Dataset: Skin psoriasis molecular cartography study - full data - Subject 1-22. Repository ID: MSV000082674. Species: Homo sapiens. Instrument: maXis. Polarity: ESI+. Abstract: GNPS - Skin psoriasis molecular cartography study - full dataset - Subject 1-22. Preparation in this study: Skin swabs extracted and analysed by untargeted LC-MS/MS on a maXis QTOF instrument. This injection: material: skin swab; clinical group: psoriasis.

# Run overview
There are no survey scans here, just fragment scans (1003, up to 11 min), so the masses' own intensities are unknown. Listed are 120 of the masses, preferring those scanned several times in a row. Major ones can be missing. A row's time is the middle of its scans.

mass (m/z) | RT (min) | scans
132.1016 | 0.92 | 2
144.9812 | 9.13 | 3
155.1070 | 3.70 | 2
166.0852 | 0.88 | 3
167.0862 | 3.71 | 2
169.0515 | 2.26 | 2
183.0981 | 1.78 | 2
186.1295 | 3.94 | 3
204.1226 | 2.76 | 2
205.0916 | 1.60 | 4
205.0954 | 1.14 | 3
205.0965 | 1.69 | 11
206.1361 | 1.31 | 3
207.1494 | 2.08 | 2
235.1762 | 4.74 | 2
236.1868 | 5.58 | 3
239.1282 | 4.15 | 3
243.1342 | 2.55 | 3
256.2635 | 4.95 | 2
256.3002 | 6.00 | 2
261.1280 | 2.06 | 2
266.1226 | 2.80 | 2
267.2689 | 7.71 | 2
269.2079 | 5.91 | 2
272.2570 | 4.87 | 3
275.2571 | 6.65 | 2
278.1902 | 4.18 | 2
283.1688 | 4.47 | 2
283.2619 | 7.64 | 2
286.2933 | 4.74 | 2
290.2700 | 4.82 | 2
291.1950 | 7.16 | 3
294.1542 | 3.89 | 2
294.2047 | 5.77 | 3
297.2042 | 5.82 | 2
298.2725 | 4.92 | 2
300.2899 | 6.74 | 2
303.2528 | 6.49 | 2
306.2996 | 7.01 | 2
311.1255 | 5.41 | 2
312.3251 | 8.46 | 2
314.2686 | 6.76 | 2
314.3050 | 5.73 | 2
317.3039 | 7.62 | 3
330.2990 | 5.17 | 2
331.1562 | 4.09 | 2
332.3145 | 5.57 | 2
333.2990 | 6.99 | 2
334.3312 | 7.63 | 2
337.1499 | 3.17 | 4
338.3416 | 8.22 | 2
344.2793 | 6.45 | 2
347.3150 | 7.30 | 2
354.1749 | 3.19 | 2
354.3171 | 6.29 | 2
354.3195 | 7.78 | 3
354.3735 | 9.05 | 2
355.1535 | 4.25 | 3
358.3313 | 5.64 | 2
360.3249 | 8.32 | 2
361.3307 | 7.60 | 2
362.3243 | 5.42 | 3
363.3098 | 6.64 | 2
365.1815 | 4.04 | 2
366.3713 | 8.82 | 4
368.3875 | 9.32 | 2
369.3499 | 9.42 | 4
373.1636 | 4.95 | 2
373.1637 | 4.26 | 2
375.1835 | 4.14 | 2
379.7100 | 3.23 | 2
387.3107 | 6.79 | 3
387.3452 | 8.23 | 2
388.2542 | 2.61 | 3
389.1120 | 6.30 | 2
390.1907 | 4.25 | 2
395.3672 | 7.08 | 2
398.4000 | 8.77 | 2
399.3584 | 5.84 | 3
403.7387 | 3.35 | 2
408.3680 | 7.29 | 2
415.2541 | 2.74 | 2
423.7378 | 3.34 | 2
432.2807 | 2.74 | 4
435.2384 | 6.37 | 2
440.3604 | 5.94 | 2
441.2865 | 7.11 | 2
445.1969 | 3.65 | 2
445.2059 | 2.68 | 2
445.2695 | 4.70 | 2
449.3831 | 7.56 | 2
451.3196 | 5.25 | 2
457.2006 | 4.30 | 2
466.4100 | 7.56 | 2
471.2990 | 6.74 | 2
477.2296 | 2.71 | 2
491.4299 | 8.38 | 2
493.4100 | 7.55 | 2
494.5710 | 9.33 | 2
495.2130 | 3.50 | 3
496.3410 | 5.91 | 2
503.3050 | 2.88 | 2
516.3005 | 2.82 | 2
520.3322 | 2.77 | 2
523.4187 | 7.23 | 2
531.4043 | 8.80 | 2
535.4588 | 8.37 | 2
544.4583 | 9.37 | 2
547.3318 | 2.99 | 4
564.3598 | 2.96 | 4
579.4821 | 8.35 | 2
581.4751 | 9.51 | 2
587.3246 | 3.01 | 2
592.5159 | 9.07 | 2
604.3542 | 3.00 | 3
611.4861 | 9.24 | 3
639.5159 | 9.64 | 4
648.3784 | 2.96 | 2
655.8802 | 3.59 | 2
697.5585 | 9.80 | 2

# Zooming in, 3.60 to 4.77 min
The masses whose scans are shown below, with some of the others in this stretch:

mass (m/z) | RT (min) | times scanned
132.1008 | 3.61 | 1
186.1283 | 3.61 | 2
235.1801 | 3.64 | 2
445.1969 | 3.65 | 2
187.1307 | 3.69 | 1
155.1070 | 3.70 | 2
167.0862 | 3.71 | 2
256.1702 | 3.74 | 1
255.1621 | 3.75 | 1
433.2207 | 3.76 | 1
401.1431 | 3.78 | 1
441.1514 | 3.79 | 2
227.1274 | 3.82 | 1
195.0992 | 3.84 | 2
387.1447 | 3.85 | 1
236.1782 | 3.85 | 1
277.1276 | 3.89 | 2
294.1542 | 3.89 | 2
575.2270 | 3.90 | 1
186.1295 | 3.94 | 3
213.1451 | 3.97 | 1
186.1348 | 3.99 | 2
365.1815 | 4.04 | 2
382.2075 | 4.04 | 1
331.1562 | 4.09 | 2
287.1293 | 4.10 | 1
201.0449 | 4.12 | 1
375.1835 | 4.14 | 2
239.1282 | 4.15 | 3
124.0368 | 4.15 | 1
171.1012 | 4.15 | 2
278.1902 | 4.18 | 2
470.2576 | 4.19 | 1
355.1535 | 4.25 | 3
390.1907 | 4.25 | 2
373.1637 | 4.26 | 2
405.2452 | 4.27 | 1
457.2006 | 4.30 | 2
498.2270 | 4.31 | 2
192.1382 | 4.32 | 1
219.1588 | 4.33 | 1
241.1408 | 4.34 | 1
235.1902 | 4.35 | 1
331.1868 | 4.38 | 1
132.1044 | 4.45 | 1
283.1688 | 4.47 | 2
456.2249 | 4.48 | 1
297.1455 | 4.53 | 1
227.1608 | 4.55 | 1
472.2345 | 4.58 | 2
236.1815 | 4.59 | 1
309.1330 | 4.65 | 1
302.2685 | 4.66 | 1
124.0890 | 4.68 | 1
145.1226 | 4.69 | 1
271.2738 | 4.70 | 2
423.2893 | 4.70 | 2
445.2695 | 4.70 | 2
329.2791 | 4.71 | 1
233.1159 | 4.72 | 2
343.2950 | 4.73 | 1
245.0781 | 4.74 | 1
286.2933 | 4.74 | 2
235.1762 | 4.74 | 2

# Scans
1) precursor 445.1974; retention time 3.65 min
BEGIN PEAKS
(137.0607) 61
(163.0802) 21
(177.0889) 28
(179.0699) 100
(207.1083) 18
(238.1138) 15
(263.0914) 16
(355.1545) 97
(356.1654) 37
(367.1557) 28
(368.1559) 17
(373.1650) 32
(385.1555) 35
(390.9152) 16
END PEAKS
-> Tentative composition C23H29N2O7+. This scan alone may not settle the call. Confidence 0.68.
Peak assignments:
- 179.0699 = C10H11O3+
- 263.0914 = C14H15O5+
- 355.1545 = C21H23O5+
- 367.1557 = C22H23O5+
- 368.1559 = C17H24N2O7+•
- 373.1650 = C21H25O6+

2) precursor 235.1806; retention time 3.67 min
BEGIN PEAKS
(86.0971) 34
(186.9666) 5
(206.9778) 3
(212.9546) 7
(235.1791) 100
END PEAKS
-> Likely formula C14H22N2O ([M+H]+, ion C14H23N2O+). Confidence 0.88.
Peak assignments:
- 86.0971 = C5H12N+
- 235.1791 = C14H23N2O+ precursor

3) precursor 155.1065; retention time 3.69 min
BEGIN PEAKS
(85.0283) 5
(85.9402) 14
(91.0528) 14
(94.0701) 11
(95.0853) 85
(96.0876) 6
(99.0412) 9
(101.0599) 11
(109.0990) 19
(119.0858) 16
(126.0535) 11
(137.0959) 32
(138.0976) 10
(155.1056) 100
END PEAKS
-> Likely formula C9H14O2 ([M+H]+, ion C9H15O2+). Confidence 0.95.
Structure candidates for C9H14O2 [M+H]+, most likely first:
- Octahydrocoumarin, trans-(-)-, O=C1CCC2CCCCC2O1 (33%)
- 5-pent-1-enyloxolan-2-one, CCCC=CC1CCC(=O)O1 (18%)
- 5-(3-methylbut-1-enyl)oxolan-2-one, CC(C)C=CC1CCC(=O)O1 (5%)
- 5-(2,2-dimethylcyclopropyl)oxolan-2-one, CC1(C)CC1C1CCC(=O)O1 (3%)
- not listed (41%)
Peak assignments:
- 85.0283 = C4H5O2+
- 91.0528 = C7H7+
- 95.0853 = C7H11+
- 101.0599 = C5H9O2+
- 119.0858 = C9H11+
- 137.0959 = C9H13O+
- 155.1056 = C9H15O2+ precursor

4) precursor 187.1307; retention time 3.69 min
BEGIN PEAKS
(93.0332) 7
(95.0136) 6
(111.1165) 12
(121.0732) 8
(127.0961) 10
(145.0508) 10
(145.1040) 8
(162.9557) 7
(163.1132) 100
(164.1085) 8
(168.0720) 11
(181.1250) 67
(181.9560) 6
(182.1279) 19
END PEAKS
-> By mass alone: 111.1165 C8H15+.

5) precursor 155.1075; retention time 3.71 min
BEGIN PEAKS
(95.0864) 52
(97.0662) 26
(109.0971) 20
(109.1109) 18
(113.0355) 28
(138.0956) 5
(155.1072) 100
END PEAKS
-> Tentative composition C9H15O2+.

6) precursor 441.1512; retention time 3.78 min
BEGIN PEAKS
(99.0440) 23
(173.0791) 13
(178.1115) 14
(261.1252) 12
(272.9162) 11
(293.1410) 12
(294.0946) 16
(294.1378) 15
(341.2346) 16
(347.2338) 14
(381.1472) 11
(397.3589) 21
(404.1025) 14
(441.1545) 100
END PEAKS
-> Tentative composition C22H26NaO8+.

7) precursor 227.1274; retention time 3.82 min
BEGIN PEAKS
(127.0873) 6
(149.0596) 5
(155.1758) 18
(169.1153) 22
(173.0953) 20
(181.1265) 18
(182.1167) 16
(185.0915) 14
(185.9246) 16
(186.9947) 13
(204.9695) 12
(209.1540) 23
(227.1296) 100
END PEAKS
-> Mass differences fit 3 H2O to 173.0953.

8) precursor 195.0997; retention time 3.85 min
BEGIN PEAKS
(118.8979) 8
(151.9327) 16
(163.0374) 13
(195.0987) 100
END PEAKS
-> Tentative composition C9H16NaO3+. This scan alone may not settle the call.

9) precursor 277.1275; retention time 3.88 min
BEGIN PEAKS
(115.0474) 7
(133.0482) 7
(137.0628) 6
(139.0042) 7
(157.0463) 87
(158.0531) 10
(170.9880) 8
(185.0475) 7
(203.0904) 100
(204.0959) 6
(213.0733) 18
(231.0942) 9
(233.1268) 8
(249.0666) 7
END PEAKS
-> Composition C12H21O7+; not identified further. This scan alone may not settle the call. Some main peaks are unassigned, so the spectrum may be mixed.

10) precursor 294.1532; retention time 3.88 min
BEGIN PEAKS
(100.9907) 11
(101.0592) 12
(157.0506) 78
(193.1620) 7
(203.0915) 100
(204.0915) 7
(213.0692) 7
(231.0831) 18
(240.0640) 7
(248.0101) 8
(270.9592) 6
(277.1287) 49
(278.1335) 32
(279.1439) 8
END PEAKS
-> Tentative composition C12H24NO7+. This ion alone may not settle the call. Confidence 0.71.
Peak assignments:
- 101.0592 = C5H9O2+
- 203.0915 = C9H15O5+
- 277.1287 = C12H21O7+

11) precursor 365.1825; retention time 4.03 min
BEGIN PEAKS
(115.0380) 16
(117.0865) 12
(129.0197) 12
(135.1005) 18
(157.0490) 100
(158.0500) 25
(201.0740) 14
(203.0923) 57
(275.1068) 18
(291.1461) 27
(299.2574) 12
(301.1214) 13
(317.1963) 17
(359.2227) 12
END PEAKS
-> Likely formula C16H28O9 ([M+H]+, ion C16H29O9+). This scan alone may not settle the call. Confidence 0.82.
Structure candidates for C16H28O9 [M+H]+, most likely first:
- CCOCCOCCOC(=O)CC(O)(CC(=O)OCC)C(=O)OCC (in silico) (15%)
- not listed (85%)
Peak assignments:
- 115.0380 = C5H7O3+
- 135.1005 = C6H15O3+
- 157.0490 = C7H9O4+
- 201.0740 = C9H13O5+
- 203.0923 = C9H15O5+

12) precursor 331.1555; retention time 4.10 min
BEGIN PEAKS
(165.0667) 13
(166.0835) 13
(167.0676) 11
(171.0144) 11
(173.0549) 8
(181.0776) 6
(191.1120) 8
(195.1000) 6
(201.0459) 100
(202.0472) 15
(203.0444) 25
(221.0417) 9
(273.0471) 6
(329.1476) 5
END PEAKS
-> Likely formula C19H23ClN2O ([M+H]+, ion C19H24ClN2O+). This scan alone may not settle the call. Confidence 0.84.
Structure candidates for C19H23ClN2O [M+H]+, most likely first:
- 2-[4-[(4-chlorophenyl)-phenylmethyl]piperazin-1-yl]ethanol, OCCN1CCN(C(c2ccccc2)c2ccc(Cl)cc2)CC1 (12%)
- 1-[4-[(4-chlorophenyl)-phenylmethyl]piperazin-1-yl]ethanol, CC(O)N1CCN(C(c2ccccc2)c2ccc(Cl)cc2)CC1 (3%)
- not listed (85%)
Peak assignments:
- 181.0776 = C11H14Cl+
- 201.0459 = C13H10Cl+

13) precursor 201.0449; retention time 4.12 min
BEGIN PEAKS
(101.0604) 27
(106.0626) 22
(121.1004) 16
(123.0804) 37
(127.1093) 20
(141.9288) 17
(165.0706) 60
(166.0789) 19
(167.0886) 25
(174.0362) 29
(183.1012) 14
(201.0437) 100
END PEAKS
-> No confident match or formula.

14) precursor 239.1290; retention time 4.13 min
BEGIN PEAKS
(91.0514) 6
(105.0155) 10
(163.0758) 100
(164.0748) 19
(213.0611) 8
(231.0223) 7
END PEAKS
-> Likely formula C13H18O4 ([M+H]+, ion C13H19O4+). Confidence 0.90. Class: Benzene and substituted derivatives. This scan alone may not settle the call.
Structure candidates for C13H18O4 [M+H]+, most likely first:
- 1-(2-hydroxypropoxy)propan-2-yl benzoate, CC(O)COCC(C)OC(=O)c1ccccc1 (29%)
- 3-(3-hydroxypropoxy)propyl benzoate, O=C(OCCCOCCCO)c1ccccc1 (10%)
- 2-(2-hydroxypropoxy)propyl benzoate, CC(O)COC(C)COC(=O)c1ccccc1 (5%)
- 1-(1-hydroxypropan-2-yloxy)propan-2-yl benzoate, CC(CO)OCC(C)OC(=O)c1ccccc1 (5%)
- 2-(1-hydroxypropan-2-yloxy)propyl benzoate, CC(CO)OC(C)COC(=O)c1ccccc1 (3%)
- not listed (48%)
Peak assignments:
- 163.0758 = C10H11O2+

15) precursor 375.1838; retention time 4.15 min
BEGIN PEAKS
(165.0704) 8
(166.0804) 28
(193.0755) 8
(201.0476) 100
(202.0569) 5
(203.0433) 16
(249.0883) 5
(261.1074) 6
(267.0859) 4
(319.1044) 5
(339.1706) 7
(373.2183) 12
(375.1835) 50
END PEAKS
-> Likely Hydroxyzine, OCCOCCN1CCN(C(c2ccccc2)c2ccc(Cl)cc2)CC1 (C21H27ClN2O2, [M+H]+). Confidence 0.79. Class: Benzene and substituted derivatives. This scan alone may not settle the call.
Structure candidates for C21H27ClN2O2 [M+H]+, most likely first:
- Hydroxyzine, OCCOCCN1CCN(C(c2ccccc2)c2ccc(Cl)cc2)CC1 (79%)
- not listed (21%)
Peak assignments:
- 165.0704 = C13H9+
- 193.0755 = C13H9N2+
- 201.0476 = C13H10Cl+ (*C(c1ccccc1)c1ccc(Cl)cc1)
- 375.1835 = C21H28ClN2O2+ precursor

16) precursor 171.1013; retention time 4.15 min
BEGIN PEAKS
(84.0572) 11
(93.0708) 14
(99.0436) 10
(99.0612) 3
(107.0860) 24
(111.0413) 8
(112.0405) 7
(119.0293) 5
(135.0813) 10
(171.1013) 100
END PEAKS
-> Likely formula C9H14O3 ([M+H]+, ion C9H15O3+). Confidence 0.81.
Structure candidates for C9H14O3 [M+H]+, most likely first:
- 8a-hydroxy-4,4a,5,6,7,8-hexahydro-3H-chromen-2-one, O=C1CCC2CCCCC2(O)O1 (20%)
- Myrotheciumone A, CC1C2CC(=O)OC2CC1(C)O (9%)
- isoboonein, CC1C(O)CC2CC(=O)OCC21 (8%)
- not listed (63%)
Peak assignments:
- 93.0708 = C7H9+
- 99.0436 = C5H7O2+
- 107.0860 = C8H11+
- 135.0813 = C9H11O+
- 171.1013 = C9H15O3+ precursor

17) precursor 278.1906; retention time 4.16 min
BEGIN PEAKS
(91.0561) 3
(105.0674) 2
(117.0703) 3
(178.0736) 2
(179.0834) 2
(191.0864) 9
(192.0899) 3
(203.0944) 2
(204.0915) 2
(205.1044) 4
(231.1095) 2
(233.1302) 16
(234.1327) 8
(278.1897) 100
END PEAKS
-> Composition C20H24N+; not identified further. This scan alone may not settle the call.

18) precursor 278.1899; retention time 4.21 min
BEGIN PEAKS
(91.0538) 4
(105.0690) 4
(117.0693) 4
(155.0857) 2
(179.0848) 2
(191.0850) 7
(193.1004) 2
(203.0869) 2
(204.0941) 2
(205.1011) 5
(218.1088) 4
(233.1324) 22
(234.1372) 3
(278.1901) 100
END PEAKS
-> Composition C20H24N+; not identified further. Confidence 1.00.
Peak assignments:
- 91.0538 = C7H7+
- 105.0690 = C8H9+
- 117.0693 = C9H9+
- 155.0857 = C12H11+
- 179.0848 = C14H11+
- 191.0850 = C15H11+
- 193.1004 = C15H13+
- 205.1011 = C16H13+
- 218.1088 = C17H14+•
- 233.1324 = C18H17+
- 278.1901 = C20H24N+ precursor

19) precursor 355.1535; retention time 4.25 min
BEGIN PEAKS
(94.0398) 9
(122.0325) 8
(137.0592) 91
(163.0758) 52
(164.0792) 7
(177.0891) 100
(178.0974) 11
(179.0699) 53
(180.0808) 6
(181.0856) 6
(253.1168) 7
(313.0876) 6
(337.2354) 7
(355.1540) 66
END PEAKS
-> Composition C21H23O5+; not identified further. Confidence 1.00.
Peak assignments:
- 137.0592 = C8H9O2+
- 163.0758 = C10H11O2+
- 178.0974 = C11H14O2+•
- 179.0699 = C10H11O3+
- 181.0856 = C10H13O3+
- 355.1540 = C21H23O5+ precursor

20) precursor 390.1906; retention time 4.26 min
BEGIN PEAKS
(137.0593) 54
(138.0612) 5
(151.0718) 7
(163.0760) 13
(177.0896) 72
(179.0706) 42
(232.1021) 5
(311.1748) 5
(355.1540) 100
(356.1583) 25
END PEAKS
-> Tentatively Tetrahydrocurcumin, COc1cc(CCC(=O)CC(=O)CCc2ccc(O)c(OC)c2)ccc1O (C21H24O6, [M+NH4]+). Confidence 0.64.
Structure candidates for C21H24O6 [M+NH4]+, most likely first:
- Tetrahydrocurcumin, COc1cc(CCC(=O)CC(=O)CCc2ccc(O)c(OC)c2)ccc1O (64%)
- COc1ccc(CCC(=O)CC(=O)CCc2ccc(O)c(OC)c2)cc1O (13%)
- 1,7-bis(3-hydroxy-4-methoxyphenyl)heptane-3,5-dione, COc1ccc(CCC(=O)CC(=O)CCc2ccc(OC)c(O)c2)cc1O (9%)
- COc1cc(CCC(=O)CC(=O)CCc2ccc(O)c(CO)c2)ccc1O (3%)
- not listed (11%)
Peak assignments:
- 137.0593 = C8H9O2+
- 163.0760 = C10H11O2+
- 177.0896 = C11H13O2+
- 179.0706 = C10H11O3+
- 355.1540 = C21H23O5+

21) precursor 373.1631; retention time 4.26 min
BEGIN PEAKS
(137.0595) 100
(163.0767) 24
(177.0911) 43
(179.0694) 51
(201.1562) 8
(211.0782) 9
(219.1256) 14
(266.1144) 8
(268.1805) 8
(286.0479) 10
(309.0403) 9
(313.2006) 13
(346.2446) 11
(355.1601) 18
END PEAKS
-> Elutes with scan 20, and the two masses fit one molecule, C21H24O6, as [M+NH4]+ there and [M+H]+ here. Tentatively Tetrahydrocurcumin, COc1cc(CCC(=O)CC(=O)CCc2ccc(O)c(OC)c2)ccc1O or a related isomer (C21H24O6, [M+H]+). This ion alone may not settle the call. Confidence 0.54.
Peak assignments:
- 137.0595 = C8H9O2+
- 177.0911 = C11H13O2+
- 179.0694 = C10H11O3+

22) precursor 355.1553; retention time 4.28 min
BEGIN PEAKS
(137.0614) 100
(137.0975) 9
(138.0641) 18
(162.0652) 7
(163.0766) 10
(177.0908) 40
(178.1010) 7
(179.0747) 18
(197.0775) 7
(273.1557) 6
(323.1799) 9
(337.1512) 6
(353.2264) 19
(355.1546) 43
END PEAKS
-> Composition C21H23O5+; not identified further. This scan alone may not settle the call. Some main peaks are unassigned, so the spectrum may be mixed.

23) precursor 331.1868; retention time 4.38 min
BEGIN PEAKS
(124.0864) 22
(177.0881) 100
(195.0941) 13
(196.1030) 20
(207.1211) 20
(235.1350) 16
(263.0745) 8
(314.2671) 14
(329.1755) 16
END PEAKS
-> Tentative composition C18H28NaO4+. This ion alone may not settle the call. Confidence 0.76.
Peak assignments:
- 177.0881 = C9H14NaO2+

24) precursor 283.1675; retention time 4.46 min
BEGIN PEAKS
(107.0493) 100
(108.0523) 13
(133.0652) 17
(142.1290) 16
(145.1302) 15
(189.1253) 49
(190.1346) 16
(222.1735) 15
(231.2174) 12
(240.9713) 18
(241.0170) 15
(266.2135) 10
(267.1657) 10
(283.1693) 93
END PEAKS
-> Composition C19H23O2+; not identified further. This scan alone may not settle the call.

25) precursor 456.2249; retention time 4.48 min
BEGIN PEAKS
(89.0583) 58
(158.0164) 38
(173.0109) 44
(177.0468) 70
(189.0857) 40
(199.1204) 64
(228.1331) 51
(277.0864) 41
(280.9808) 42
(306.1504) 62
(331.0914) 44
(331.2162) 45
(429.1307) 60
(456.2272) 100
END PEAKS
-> By mass alone: 89.0583 C4H9O2+.

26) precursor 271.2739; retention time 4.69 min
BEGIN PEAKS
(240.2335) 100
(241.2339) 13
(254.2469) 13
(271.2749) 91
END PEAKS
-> Tentative composition C16H35N2O+. This scan alone may not settle the call.

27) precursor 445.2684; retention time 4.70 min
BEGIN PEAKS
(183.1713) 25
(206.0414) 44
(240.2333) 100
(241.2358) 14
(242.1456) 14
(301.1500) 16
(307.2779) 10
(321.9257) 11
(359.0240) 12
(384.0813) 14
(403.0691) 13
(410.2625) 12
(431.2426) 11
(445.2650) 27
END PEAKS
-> [M+Na]+ of C20H42N2O5S; probably CCCCCCCCCCCC(=O)NCCC[N+](C)(C)CC(O)CS(=O)(=O)[O-] or a near isomer. Confidence 0.76. Class: Fatty Acyls. This ion alone may not settle the call.
Peak assignments:
- 240.2333 = C15H30NO+
- 445.2650 = C20H42N2NaO5S+ precursor

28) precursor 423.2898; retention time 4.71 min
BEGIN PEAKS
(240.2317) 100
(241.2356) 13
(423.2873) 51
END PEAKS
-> Appears at about the same time as scan 27, and the two masses fit one molecule, C20H42N2O5S, as [M+Na]+ there and [M+H]+ here. [M+H]+ of C20H42N2O5S; probably CCCCCCCCCCCC(=O)NCCC[N+](C)(C)CC(O)CS(=O)(=O)[O-] or a near isomer. Confidence 0.81.
Peak assignments:
- 240.2317 = C15H30NO+
- 423.2873 = C20H43N2O5S+ precursor

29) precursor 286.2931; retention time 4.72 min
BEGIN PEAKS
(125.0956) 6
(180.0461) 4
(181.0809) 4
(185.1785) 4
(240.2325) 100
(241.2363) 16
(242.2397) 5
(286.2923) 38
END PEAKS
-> Likely formula C17H36N2O ([M+H]+, ion C17H37N2O+). What was isolated is the M+1 isotope of that ion. Confidence 0.73.

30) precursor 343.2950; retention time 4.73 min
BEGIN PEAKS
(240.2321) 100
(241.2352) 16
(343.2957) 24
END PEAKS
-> Composition C19H39N2O3+; not identified further. Confidence 1.00. Class: Carboxylic acids and derivatives.
Peak assignments:
- 240.2321 = C15H30NO+
- 343.2957 = C19H39N2O3+ precursor

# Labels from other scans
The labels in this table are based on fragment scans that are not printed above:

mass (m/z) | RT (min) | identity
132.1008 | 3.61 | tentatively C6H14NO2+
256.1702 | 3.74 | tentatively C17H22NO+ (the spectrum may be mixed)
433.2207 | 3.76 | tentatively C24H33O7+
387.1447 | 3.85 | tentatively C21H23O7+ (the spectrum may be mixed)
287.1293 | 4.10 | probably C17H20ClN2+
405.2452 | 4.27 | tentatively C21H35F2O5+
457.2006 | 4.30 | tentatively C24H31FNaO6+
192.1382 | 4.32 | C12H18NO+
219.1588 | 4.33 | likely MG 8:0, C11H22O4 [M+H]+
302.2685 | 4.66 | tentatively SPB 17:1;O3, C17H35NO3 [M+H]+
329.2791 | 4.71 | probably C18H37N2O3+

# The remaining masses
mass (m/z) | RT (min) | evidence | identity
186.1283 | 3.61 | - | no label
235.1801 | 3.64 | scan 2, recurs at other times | probably C14H22N2O [M+H]+ (perhaps background, or a peak's tail)
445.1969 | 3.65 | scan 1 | tentatively C23H29N2O7+
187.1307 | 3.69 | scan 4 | no label
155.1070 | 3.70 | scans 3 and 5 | probably C9H14O2 [M+H]+
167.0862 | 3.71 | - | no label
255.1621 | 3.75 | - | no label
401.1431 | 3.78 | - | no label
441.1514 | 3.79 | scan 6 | tentatively C22H26NaO8+
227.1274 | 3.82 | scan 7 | no label
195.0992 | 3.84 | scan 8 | tentatively C9H16NaO3+
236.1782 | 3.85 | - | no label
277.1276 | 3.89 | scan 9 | probably C12H21O7+ (the spectrum may be mixed)
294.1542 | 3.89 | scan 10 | tentatively C12H24NO7+
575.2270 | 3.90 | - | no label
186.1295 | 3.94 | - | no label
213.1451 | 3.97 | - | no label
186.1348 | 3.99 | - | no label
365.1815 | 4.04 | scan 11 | probably C16H28O9 [M+H]+
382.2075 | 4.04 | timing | probably [M+NH4]+ of the molecule that gives 365.1815 (C16H28O9)
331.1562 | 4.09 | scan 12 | probably C19H23ClN2O [M+H]+
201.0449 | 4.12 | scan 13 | no label
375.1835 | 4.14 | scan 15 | likely Hydroxyzine, C21H27ClN2O2 [M+H]+
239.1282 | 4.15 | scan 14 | probably C13H18O4 [M+H]+
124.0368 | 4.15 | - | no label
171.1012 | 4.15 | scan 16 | probably C9H14O3 [M+H]+
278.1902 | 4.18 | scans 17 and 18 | probably C20H24N+
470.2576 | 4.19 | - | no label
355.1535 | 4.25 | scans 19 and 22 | C21H23O5+
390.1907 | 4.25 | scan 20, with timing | probably [M+NH4]+ of the molecule that gives 373.1637 (tentatively Tetrahydrocurcumin or an isomer)
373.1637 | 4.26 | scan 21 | tentatively Tetrahydrocurcumin or an isomer, C21H24O6 [M+H]+
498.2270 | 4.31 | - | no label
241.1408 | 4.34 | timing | probably [M+Na]+ of the molecule that gives 219.1588 (likely MG 8:0)
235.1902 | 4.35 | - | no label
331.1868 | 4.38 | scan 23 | tentatively C18H28NaO4+
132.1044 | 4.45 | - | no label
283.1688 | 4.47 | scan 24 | probably C19H23O2+
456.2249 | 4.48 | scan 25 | no label
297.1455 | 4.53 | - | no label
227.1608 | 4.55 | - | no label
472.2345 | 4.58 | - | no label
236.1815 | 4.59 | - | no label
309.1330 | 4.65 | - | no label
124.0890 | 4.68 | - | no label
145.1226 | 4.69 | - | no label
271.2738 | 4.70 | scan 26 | tentatively C16H35N2O+
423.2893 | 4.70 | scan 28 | likely CCCCCCCCCCCC(=O)NCCC[N+](C)(C)CC(O)CS(=O)(=O)[O-] or an isomer, C20H42N2O5S [M+H]+, usually a lab contaminant
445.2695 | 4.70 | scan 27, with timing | probably [M+Na]+ of the molecule that gives 423.2893 (C20H42N2O5S), usually a lab contaminant
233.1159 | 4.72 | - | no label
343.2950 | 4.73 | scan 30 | C19H39N2O3+
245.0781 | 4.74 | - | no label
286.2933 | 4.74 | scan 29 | perhaps an isotope peak of C17H37N2O+
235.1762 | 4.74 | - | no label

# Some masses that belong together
- At 4.04 min, 2 masses probably come from one molecule, C16H28O9: 365.1815 [M+H]+ and 382.2075 [M+NH4]+.
- At 4.26 min, 2 masses probably come from one molecule, tentatively Tetrahydrocurcumin or an isomer (C21H24O6): 373.1637 [M+H]+ and 390.1907 [M+NH4]+.
- At 4.33 min, 2 masses probably come from one molecule, likely MG 8:0 (C11H22O4): 219.1588 [M+H]+ and 241.1408 [M+Na]+.
- At 4.70 min, 2 masses probably come from one molecule, likely CCCCCCCCCCCC(=O)NCCC[N+](C)(C)CC(O)CS(=O)(=O)[O-] or an isomer (C20H42N2O5S), usually a lab contaminant: 423.2893 [M+H]+ and 445.2695 [M+Na]+.